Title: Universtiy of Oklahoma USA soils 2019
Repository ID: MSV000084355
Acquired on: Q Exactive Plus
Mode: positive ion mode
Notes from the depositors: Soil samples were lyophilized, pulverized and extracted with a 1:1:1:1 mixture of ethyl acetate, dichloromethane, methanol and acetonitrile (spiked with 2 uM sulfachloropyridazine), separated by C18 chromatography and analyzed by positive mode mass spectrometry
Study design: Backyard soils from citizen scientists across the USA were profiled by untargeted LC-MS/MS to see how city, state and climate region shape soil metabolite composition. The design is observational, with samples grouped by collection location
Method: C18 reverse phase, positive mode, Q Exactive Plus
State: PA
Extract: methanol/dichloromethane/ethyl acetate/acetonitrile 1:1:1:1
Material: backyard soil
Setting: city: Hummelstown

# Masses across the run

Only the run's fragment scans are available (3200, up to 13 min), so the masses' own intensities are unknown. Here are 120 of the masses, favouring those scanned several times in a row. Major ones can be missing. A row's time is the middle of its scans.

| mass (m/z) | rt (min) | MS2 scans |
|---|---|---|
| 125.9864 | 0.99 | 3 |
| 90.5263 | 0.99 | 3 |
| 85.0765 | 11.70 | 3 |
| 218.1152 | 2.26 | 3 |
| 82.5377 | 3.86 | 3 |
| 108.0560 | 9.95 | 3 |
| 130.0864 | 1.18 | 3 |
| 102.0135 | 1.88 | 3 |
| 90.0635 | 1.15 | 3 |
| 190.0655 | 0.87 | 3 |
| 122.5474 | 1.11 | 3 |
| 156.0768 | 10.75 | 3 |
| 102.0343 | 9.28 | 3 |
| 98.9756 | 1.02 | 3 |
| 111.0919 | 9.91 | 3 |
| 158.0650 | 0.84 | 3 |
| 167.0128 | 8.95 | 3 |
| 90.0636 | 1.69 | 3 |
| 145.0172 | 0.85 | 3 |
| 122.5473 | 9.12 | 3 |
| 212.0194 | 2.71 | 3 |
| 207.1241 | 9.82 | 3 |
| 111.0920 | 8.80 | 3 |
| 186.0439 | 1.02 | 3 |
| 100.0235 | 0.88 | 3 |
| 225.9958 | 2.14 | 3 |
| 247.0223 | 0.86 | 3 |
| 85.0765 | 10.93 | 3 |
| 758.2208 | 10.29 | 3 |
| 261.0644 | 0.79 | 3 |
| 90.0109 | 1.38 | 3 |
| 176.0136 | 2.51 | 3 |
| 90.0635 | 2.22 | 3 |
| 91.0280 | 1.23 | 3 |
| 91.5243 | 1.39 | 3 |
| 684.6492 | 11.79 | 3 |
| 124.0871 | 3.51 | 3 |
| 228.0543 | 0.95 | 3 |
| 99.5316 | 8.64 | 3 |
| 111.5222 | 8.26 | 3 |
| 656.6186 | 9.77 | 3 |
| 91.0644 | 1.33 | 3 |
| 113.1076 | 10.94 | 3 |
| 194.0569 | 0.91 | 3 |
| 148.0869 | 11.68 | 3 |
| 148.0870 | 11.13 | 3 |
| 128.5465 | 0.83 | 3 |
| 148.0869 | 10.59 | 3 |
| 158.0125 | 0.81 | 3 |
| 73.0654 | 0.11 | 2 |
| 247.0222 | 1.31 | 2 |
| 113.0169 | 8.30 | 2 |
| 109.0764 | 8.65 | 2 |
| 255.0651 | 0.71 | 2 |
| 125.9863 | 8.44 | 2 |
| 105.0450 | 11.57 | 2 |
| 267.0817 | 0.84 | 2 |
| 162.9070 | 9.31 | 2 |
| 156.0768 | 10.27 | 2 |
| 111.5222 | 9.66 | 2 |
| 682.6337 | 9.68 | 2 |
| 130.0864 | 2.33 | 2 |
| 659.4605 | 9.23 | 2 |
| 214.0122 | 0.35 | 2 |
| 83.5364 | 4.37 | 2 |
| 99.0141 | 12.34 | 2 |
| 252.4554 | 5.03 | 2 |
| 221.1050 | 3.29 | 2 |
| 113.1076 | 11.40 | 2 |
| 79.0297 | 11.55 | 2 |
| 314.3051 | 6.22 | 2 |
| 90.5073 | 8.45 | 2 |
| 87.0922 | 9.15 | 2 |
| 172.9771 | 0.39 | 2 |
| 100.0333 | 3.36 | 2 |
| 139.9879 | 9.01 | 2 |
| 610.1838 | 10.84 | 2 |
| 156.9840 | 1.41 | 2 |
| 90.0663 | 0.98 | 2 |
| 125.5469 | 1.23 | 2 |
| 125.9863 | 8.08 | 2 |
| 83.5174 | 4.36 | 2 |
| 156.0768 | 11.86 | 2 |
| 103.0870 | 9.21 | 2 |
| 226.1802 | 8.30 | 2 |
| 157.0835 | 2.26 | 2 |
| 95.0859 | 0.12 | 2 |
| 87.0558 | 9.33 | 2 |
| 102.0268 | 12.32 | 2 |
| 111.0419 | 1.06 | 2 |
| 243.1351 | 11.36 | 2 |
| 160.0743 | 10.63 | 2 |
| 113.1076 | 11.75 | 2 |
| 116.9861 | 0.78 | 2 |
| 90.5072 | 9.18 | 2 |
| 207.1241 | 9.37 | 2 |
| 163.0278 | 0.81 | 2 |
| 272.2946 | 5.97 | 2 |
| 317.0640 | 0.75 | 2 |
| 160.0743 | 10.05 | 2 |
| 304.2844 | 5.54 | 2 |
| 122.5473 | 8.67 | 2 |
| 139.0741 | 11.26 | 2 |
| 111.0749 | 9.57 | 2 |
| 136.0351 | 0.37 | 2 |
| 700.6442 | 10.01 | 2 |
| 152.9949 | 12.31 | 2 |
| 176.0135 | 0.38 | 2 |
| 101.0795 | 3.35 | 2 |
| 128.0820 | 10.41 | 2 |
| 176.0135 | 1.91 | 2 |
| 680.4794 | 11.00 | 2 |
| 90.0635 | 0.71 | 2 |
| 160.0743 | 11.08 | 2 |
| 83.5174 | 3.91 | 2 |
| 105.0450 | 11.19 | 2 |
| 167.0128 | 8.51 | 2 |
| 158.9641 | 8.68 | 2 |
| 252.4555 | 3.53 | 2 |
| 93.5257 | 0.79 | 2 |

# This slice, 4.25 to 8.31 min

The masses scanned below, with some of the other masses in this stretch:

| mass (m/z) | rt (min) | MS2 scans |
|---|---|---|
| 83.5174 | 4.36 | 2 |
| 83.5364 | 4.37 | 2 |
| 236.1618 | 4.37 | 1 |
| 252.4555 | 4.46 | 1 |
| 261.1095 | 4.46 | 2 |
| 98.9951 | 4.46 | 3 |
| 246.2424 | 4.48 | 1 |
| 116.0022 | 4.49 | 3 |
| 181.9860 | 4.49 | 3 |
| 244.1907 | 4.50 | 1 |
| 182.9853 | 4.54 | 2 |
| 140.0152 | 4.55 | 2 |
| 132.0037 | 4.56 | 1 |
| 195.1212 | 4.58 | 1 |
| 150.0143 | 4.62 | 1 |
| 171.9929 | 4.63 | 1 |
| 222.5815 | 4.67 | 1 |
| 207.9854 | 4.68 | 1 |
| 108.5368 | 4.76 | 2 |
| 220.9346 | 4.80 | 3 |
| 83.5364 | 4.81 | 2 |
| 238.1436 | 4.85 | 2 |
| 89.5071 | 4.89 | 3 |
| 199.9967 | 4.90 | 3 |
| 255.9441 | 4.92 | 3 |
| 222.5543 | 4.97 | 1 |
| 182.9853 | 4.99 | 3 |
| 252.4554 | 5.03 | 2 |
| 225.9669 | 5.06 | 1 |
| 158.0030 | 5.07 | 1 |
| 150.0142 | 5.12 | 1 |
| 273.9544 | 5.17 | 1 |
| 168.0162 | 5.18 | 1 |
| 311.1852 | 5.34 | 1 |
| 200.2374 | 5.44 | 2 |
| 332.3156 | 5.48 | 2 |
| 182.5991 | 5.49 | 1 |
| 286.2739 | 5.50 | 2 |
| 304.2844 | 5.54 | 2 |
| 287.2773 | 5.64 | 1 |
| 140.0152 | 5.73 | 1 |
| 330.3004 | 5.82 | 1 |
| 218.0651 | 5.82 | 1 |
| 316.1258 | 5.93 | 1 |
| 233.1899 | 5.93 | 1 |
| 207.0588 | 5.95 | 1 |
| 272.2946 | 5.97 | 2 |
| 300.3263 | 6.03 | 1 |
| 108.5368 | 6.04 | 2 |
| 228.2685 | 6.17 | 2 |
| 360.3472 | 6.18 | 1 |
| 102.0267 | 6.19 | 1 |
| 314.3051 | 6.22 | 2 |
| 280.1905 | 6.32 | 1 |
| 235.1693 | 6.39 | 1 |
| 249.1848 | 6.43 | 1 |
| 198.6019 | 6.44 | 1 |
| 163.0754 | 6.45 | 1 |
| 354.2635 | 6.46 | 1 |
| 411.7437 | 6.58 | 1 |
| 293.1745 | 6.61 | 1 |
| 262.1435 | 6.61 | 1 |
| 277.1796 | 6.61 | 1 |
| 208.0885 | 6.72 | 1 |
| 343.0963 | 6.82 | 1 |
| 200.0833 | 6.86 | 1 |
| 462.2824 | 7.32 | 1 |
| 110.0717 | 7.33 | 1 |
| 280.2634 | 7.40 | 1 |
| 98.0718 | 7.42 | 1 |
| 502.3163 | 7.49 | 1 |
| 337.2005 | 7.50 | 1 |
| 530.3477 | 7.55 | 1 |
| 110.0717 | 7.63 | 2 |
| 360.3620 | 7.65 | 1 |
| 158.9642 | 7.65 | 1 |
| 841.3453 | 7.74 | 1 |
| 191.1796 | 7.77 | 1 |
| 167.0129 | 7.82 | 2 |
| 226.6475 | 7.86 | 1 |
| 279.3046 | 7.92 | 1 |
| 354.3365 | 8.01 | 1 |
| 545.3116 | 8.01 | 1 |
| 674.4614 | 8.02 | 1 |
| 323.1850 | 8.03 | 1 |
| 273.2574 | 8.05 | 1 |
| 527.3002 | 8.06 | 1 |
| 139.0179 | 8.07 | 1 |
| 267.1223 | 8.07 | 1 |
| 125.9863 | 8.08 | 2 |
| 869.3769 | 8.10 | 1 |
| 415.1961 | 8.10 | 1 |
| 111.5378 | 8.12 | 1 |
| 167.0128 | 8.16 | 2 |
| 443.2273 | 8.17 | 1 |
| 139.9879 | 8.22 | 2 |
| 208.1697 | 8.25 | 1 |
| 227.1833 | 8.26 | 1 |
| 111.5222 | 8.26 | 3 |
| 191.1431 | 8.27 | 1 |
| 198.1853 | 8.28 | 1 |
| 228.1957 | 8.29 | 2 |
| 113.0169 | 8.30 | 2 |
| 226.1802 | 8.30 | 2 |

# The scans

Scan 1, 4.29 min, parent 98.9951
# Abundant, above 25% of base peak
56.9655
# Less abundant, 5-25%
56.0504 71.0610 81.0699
Likely inorganic or metal-containing ion. A better scan would help confirm this. Estimated probability 0.76.

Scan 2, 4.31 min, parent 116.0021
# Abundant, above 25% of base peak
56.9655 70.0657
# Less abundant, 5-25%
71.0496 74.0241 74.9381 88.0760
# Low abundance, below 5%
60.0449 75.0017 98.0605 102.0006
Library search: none. No formula scored well.

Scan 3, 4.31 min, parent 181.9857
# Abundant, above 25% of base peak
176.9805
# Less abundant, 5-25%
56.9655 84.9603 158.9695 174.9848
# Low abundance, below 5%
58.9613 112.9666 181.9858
Likely inorganic or metal-containing ion. Estimated probability 0.80.

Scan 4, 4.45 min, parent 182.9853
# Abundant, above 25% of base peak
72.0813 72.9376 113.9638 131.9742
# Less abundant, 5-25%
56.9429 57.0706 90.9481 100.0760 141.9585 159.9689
Reads as iron adduct ion (FeC5H7N2O2+). Estimated probability 0.82.

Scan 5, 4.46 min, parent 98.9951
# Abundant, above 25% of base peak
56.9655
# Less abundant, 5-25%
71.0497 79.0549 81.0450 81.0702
Likely inorganic or metal-containing ion. A better scan would help confirm this. Estimated probability 0.78.

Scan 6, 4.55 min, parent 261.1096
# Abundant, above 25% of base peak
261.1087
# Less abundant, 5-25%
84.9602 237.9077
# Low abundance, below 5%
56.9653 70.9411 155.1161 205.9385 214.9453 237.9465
Likely inorganic or metal-containing ion. Estimated probability 0.80.

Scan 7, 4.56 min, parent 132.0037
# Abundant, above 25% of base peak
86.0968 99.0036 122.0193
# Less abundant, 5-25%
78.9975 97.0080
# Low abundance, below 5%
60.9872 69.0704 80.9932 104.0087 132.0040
Reads as magnesium adduct ion (MgC4H5O2Na+). Estimated probability 0.94.

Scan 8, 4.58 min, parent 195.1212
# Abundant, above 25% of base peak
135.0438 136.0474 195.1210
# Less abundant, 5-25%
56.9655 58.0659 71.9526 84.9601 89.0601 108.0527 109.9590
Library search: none. No formula scored well. Mass differences fit C3H9N to 136.0474. Small ions: 89.0601 C4H9O2+, 58.0659 C3H8N+.

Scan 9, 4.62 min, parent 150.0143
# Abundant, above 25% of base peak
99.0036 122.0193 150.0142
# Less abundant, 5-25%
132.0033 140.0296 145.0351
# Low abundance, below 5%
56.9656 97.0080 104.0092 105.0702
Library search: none. No formula scored well. Mass differences fit H2O to 132.0033, CO to 122.0193.

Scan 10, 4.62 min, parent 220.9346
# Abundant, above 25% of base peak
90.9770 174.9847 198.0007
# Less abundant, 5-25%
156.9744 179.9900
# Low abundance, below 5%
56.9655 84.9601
Likely inorganic or metal-containing ion. Estimated probability 0.80.

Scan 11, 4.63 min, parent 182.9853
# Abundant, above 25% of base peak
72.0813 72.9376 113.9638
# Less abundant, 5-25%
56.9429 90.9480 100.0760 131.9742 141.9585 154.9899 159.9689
Reads as iron adduct ion (FeC5H7N2O2+). Estimated probability 0.82.

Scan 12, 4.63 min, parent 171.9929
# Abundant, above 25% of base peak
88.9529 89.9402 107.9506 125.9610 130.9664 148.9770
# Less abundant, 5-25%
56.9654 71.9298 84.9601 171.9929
Likely inorganic or metal-containing ion. Estimated probability 0.80.

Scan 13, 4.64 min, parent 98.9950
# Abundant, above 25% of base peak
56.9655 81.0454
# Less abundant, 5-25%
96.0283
Likely inorganic or metal-containing ion. A better scan would help confirm this. Estimated probability 0.78.

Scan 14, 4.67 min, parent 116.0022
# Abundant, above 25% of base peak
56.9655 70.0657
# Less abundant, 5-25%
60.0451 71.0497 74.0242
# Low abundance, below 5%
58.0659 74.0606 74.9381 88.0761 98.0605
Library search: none. No formula scored well.

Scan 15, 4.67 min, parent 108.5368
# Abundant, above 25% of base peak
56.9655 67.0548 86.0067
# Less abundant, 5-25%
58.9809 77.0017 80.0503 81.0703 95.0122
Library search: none. No formula scored well.

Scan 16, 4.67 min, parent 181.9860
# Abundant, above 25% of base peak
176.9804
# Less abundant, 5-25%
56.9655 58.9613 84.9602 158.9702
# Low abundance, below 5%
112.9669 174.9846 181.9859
Likely inorganic or metal-containing ion. Estimated probability 0.80.

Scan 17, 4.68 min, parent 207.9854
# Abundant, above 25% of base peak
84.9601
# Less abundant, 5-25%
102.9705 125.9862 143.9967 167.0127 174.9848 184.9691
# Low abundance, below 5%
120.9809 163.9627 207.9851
Likely inorganic or metal-containing ion. Estimated probability 0.80.

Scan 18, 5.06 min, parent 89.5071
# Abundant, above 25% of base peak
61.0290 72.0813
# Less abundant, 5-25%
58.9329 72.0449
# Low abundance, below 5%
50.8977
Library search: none. No formula scored well.

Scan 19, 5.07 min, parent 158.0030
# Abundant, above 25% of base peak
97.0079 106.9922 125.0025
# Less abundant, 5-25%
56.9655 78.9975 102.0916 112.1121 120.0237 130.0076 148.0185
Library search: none. No formula scored well. Mass differences fit CO to 130.0076.

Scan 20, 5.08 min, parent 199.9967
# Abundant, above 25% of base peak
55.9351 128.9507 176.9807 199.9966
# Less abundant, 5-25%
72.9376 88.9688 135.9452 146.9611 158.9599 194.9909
Likely inorganic or metal-containing ion. Estimated probability 0.80.

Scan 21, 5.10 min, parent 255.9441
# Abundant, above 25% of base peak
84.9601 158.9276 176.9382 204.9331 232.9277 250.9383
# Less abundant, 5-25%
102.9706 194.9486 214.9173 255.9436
Likely inorganic or metal-containing ion. Estimated probability 0.80.

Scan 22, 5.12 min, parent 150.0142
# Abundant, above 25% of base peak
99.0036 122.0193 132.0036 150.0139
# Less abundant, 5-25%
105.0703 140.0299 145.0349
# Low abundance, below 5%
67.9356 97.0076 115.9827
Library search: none. No formula scored well. Mass differences fit H2O to 132.0036, CO to 122.0193.

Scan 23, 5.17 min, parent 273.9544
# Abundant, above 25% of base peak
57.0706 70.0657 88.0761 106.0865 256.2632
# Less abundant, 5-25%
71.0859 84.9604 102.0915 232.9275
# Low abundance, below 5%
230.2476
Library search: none. No formula scored well. Small ions: 71.0859 C5H11+, 70.0657 C4H8N+, 57.0706 C4H9+. Commonly read as 70.0657 (proline immonium), though other structures fit.

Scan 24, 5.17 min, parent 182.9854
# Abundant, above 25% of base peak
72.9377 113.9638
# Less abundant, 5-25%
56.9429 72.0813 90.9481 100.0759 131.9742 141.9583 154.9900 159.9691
Likely inorganic or metal-containing ion. Estimated probability 0.80.

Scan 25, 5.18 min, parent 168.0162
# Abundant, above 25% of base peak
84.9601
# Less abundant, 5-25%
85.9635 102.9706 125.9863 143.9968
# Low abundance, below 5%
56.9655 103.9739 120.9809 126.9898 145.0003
Likely inorganic or metal-containing ion. Estimated probability 0.80.

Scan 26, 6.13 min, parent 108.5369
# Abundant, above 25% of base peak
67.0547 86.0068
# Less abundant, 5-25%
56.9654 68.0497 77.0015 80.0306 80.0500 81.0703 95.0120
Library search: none. No formula scored well.

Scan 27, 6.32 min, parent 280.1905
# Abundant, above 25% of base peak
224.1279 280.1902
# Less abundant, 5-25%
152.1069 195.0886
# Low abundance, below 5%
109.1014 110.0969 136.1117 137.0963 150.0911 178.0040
Ion C16H26NO3+, likely [M+H]+ of C16H25NO3; structure open. Estimated probability 0.95.
Fragment ions:
  109.1014 C8H13+
  150.0911 C9H12NO+
  152.1069 C9H14NO+
  195.0886 C10H13NO3+•
  224.1279 C12H18NO3+
  280.1902 precursor

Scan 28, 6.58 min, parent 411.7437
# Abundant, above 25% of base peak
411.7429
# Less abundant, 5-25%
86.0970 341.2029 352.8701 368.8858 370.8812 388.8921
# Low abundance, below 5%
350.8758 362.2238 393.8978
Likely inorganic or metal-containing ion. Estimated probability 0.80.

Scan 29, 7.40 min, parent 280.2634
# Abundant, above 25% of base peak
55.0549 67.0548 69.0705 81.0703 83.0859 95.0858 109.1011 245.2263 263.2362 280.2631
Ion formula C18H34NO+; adduct and structure open. Estimated probability 1.00. Likely class: Fatty Acyls.
Fragment ions:
  55.0549 C4H7+
  67.0548 C5H7+
  69.0705 C5H9+
  81.0703 C6H9+
  83.0859 C6H11+
  95.0858 C7H11+
  109.1011 C8H13+
  245.2263 C18H29+
  263.2362 C18H31O+
  280.2631 precursor

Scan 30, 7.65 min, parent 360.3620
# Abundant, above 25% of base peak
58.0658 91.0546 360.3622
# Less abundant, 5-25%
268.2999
Ion formula C25H46N+; adduct and structure open. Estimated probability 1.00. Likely class: Benzene and substituted derivatives.
Fragment ions:
  58.0658 C3H8N+
  91.0546 C7H7+
  268.2999 C18H38N+
  360.3622 precursor

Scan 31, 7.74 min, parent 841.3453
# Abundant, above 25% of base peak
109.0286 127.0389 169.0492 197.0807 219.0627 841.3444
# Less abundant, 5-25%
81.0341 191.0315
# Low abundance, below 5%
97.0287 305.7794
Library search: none. No formula scored well. Small ions: 81.0341 C5H5O+.

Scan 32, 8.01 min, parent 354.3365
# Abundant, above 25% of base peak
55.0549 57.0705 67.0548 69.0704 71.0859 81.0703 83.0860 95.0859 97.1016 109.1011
Ion formula C22H44NO2+; adduct and structure open. Estimated probability 1.00.
Fragment ions:
  55.0549 C4H7+
  57.0705 C4H9+
  67.0548 C5H7+
  69.0704 C5H9+
  71.0859 C5H11+
  81.0703 C6H9+
  83.0860 C6H11+
  95.0859 C7H11+
  97.1016 C7H13+
  109.1011 C8H13+

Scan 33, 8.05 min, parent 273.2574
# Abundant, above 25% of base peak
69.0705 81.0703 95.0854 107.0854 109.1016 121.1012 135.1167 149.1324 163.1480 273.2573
Ion formula C20H33+; adduct and structure open. Estimated probability 1.00.
Fragment ions:
  69.0705 C5H9+
  81.0703 C6H9+
  95.0854 C7H11+
  107.0854 C8H11+
  109.1016 C8H13+
  121.1012 C9H13+
  135.1167 C10H15+
  149.1324 C11H17+
  163.1480 C12H19+
  273.2573 precursor

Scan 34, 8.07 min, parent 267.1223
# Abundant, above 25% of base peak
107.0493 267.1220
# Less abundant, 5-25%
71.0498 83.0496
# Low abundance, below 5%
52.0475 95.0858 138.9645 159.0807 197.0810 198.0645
Ion formula C14H19O5+; adduct and structure open. Estimated probability 0.99.
Fragment ions:
  71.0498 C4H7O+
  83.0496 C5H7O+
  107.0493 C7H7O+
  197.0810 C10H13O4+
  267.1220 precursor

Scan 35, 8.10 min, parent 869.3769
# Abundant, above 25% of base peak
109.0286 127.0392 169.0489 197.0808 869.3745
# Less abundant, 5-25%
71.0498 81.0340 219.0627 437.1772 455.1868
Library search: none. No formula scored well. Small ions: 81.0340 C5H5O+, 71.0498 C4H7O+.

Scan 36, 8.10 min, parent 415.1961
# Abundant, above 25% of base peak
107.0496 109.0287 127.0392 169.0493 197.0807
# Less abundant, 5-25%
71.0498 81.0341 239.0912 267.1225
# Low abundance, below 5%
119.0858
Best ion formula, uncertain: C20H31O9+. Estimated probability 0.76.
Fragment ions:
  71.0498 C4H7O+
  81.0341 C5H5O+
  107.0496 C7H7O+
  109.0287 C6H5O2+
  119.0858 C9H11+
  127.0392 C6H7O3+
  169.0493 C8H9O4+
  197.0807 C10H13O4+
  239.0912 C12H15O5+
  267.1225 C14H19O5+

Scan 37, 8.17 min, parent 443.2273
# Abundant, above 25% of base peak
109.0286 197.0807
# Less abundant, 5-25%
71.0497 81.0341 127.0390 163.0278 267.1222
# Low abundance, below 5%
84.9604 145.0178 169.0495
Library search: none. No formula scored well. Small ions: 81.0341 C5H5O+, 71.0497 C4H7O+.

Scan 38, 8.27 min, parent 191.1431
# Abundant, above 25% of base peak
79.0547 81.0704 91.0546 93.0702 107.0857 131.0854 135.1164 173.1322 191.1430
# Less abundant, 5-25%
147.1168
Ion formula C13H19O+; adduct and structure open. Estimated probability 1.00.
Fragment ions:
  79.0547 C6H7+
  81.0704 C6H9+
  91.0546 C7H7+
  93.0702 C7H9+
  107.0857 C8H11+
  131.0854 C10H11+
  135.1164 C10H15+
  147.1168 C11H15+
  173.1322 C13H17+
  191.1430 precursor

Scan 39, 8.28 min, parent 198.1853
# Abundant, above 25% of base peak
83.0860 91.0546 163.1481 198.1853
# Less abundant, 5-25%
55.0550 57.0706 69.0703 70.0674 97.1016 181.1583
Ion formula C12H24NO+; adduct and structure open. Estimated probability 0.99.
Fragment ions:
  55.0550 C4H7+
  57.0706 C4H9+
  69.0703 C5H9+
  83.0860 C6H11+
  91.0546 C7H7+
  97.1016 C7H13+
  163.1481 C12H19+
  181.1583 C12H21O+
  198.1853 precursor

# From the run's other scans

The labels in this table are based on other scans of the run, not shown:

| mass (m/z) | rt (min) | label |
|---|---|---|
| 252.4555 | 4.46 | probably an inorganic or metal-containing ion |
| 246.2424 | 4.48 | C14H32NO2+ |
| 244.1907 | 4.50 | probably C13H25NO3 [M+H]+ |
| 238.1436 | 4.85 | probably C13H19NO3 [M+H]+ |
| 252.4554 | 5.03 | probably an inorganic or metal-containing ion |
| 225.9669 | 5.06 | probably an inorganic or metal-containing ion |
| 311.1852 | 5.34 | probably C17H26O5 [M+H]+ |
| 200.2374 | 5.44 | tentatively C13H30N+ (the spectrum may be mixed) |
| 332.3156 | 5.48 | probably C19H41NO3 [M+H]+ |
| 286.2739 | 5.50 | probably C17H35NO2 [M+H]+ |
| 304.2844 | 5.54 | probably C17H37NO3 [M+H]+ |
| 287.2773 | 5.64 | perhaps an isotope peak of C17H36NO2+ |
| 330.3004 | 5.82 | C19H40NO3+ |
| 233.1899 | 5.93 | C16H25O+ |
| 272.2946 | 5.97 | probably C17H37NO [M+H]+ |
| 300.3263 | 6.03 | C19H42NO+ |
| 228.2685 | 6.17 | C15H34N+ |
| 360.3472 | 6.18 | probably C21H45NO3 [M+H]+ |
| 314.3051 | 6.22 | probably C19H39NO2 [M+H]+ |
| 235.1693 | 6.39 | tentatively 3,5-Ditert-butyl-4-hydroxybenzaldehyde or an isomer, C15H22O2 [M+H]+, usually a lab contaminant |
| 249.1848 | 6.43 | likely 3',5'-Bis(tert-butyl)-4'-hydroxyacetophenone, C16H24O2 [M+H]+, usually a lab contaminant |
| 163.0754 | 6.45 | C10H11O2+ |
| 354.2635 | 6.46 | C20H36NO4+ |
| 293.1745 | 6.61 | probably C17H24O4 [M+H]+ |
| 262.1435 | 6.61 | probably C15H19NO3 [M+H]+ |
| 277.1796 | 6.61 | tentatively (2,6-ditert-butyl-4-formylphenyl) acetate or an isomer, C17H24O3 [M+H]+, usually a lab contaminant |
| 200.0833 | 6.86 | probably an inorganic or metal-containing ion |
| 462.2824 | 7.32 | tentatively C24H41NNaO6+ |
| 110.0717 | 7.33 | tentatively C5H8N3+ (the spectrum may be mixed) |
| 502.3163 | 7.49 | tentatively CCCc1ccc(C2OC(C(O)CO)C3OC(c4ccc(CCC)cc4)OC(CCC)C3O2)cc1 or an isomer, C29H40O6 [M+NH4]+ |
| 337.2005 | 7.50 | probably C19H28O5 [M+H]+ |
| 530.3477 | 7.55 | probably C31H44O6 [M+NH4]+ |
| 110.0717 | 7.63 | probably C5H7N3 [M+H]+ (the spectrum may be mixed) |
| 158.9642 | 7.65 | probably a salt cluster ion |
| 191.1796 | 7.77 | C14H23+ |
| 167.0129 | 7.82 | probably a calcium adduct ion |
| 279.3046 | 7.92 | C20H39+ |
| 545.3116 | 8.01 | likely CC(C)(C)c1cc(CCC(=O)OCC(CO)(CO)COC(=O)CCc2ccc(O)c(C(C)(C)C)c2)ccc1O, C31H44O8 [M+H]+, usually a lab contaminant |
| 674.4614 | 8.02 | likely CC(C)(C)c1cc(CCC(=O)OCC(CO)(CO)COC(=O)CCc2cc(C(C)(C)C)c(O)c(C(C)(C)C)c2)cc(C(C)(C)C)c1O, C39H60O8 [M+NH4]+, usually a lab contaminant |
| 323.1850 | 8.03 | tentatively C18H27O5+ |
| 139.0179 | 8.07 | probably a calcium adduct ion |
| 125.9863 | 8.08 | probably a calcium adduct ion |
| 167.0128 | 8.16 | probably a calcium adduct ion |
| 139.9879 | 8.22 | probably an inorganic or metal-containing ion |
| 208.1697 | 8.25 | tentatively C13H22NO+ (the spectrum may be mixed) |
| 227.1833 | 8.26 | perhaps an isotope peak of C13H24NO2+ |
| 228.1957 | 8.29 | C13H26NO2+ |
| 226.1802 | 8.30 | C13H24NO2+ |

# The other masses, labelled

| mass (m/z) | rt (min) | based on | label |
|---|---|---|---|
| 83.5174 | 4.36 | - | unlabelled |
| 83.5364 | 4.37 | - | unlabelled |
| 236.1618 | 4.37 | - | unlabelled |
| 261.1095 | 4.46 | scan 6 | probably an inorganic or metal-containing ion |
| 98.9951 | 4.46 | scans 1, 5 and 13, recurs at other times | probably an inorganic or metal-containing ion (perhaps background, or a peak's tail) |
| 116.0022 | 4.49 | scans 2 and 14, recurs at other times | unlabelled (perhaps background, or a peak's tail) |
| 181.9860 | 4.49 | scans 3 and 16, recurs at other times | probably an inorganic or metal-containing ion (perhaps background, or a peak's tail) |
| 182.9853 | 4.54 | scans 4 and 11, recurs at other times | probably an iron adduct ion (perhaps background, or a peak's tail) |
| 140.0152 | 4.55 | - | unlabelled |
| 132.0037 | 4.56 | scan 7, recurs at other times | probably a magnesium adduct ion (perhaps background, or a peak's tail) |
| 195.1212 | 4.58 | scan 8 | unlabelled |
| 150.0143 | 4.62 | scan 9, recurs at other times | unlabelled (perhaps background, or a peak's tail) |
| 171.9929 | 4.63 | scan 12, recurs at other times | probably an inorganic or metal-containing ion (perhaps background, or a peak's tail) |
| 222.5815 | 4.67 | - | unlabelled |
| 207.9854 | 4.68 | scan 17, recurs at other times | probably an inorganic or metal-containing ion (perhaps background, or a peak's tail) |
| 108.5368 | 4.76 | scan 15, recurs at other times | unlabelled (perhaps background, or a peak's tail) |
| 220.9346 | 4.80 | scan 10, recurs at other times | probably an inorganic or metal-containing ion (perhaps background, or a peak's tail) |
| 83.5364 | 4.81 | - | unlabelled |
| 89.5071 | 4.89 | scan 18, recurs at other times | unlabelled (perhaps background, or a peak's tail) |
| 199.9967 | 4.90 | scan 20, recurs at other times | probably an inorganic or metal-containing ion (perhaps background, or a peak's tail) |
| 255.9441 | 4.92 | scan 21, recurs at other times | probably an inorganic or metal-containing ion (perhaps background, or a peak's tail) |
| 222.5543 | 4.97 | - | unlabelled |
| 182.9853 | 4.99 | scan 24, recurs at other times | probably an inorganic or metal-containing ion (perhaps background, or a peak's tail) |
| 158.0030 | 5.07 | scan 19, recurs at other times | unlabelled (perhaps background, or a peak's tail) |
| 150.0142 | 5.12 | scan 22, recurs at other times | unlabelled (perhaps background, or a peak's tail) |
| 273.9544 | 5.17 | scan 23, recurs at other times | unlabelled (perhaps background, or a peak's tail) |
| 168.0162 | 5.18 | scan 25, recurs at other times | probably an inorganic or metal-containing ion (perhaps background, or a peak's tail) |
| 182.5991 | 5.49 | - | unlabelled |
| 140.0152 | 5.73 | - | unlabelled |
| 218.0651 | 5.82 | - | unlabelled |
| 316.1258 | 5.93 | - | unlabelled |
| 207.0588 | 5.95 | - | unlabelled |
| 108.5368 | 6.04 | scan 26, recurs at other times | unlabelled (perhaps background, or a peak's tail) |
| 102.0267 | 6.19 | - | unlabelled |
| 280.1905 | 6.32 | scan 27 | probably C16H25NO3 [M+H]+ |
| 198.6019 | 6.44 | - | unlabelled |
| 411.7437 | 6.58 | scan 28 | probably an inorganic or metal-containing ion |
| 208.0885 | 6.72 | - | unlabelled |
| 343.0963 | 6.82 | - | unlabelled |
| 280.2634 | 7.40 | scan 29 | C18H34NO+ |
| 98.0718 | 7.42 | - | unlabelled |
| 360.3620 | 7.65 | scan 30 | C25H46N+ |
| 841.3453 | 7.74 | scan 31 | unlabelled |
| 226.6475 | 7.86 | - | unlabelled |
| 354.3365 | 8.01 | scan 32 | C22H44NO2+ |
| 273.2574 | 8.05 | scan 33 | C20H33+ |
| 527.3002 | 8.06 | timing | probably [M+H-H2O]+ of the molecule that gives 545.3116 (C31H44O8), usually a lab contaminant |
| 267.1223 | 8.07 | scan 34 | C14H19O5+ |
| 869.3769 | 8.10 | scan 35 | unlabelled |
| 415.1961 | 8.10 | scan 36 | tentatively C20H31O9+ |
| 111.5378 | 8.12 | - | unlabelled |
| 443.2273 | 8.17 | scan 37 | unlabelled |
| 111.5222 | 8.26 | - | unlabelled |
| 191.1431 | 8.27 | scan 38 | C13H19O+ |
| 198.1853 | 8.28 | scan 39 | C12H24NO+ |
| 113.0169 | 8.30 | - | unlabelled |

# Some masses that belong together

- At 8.01 min, 2 masses probably come from one molecule, likely CC(C)(C)c1cc(CCC(=O)OCC(CO)(CO)COC(=O)CCc2ccc(O)c(C(C)(C)C)c2)ccc1O (C31H44O8), usually a lab contaminant: 545.3116 [M+H]+ and 527.3002 [M+H-H2O]+.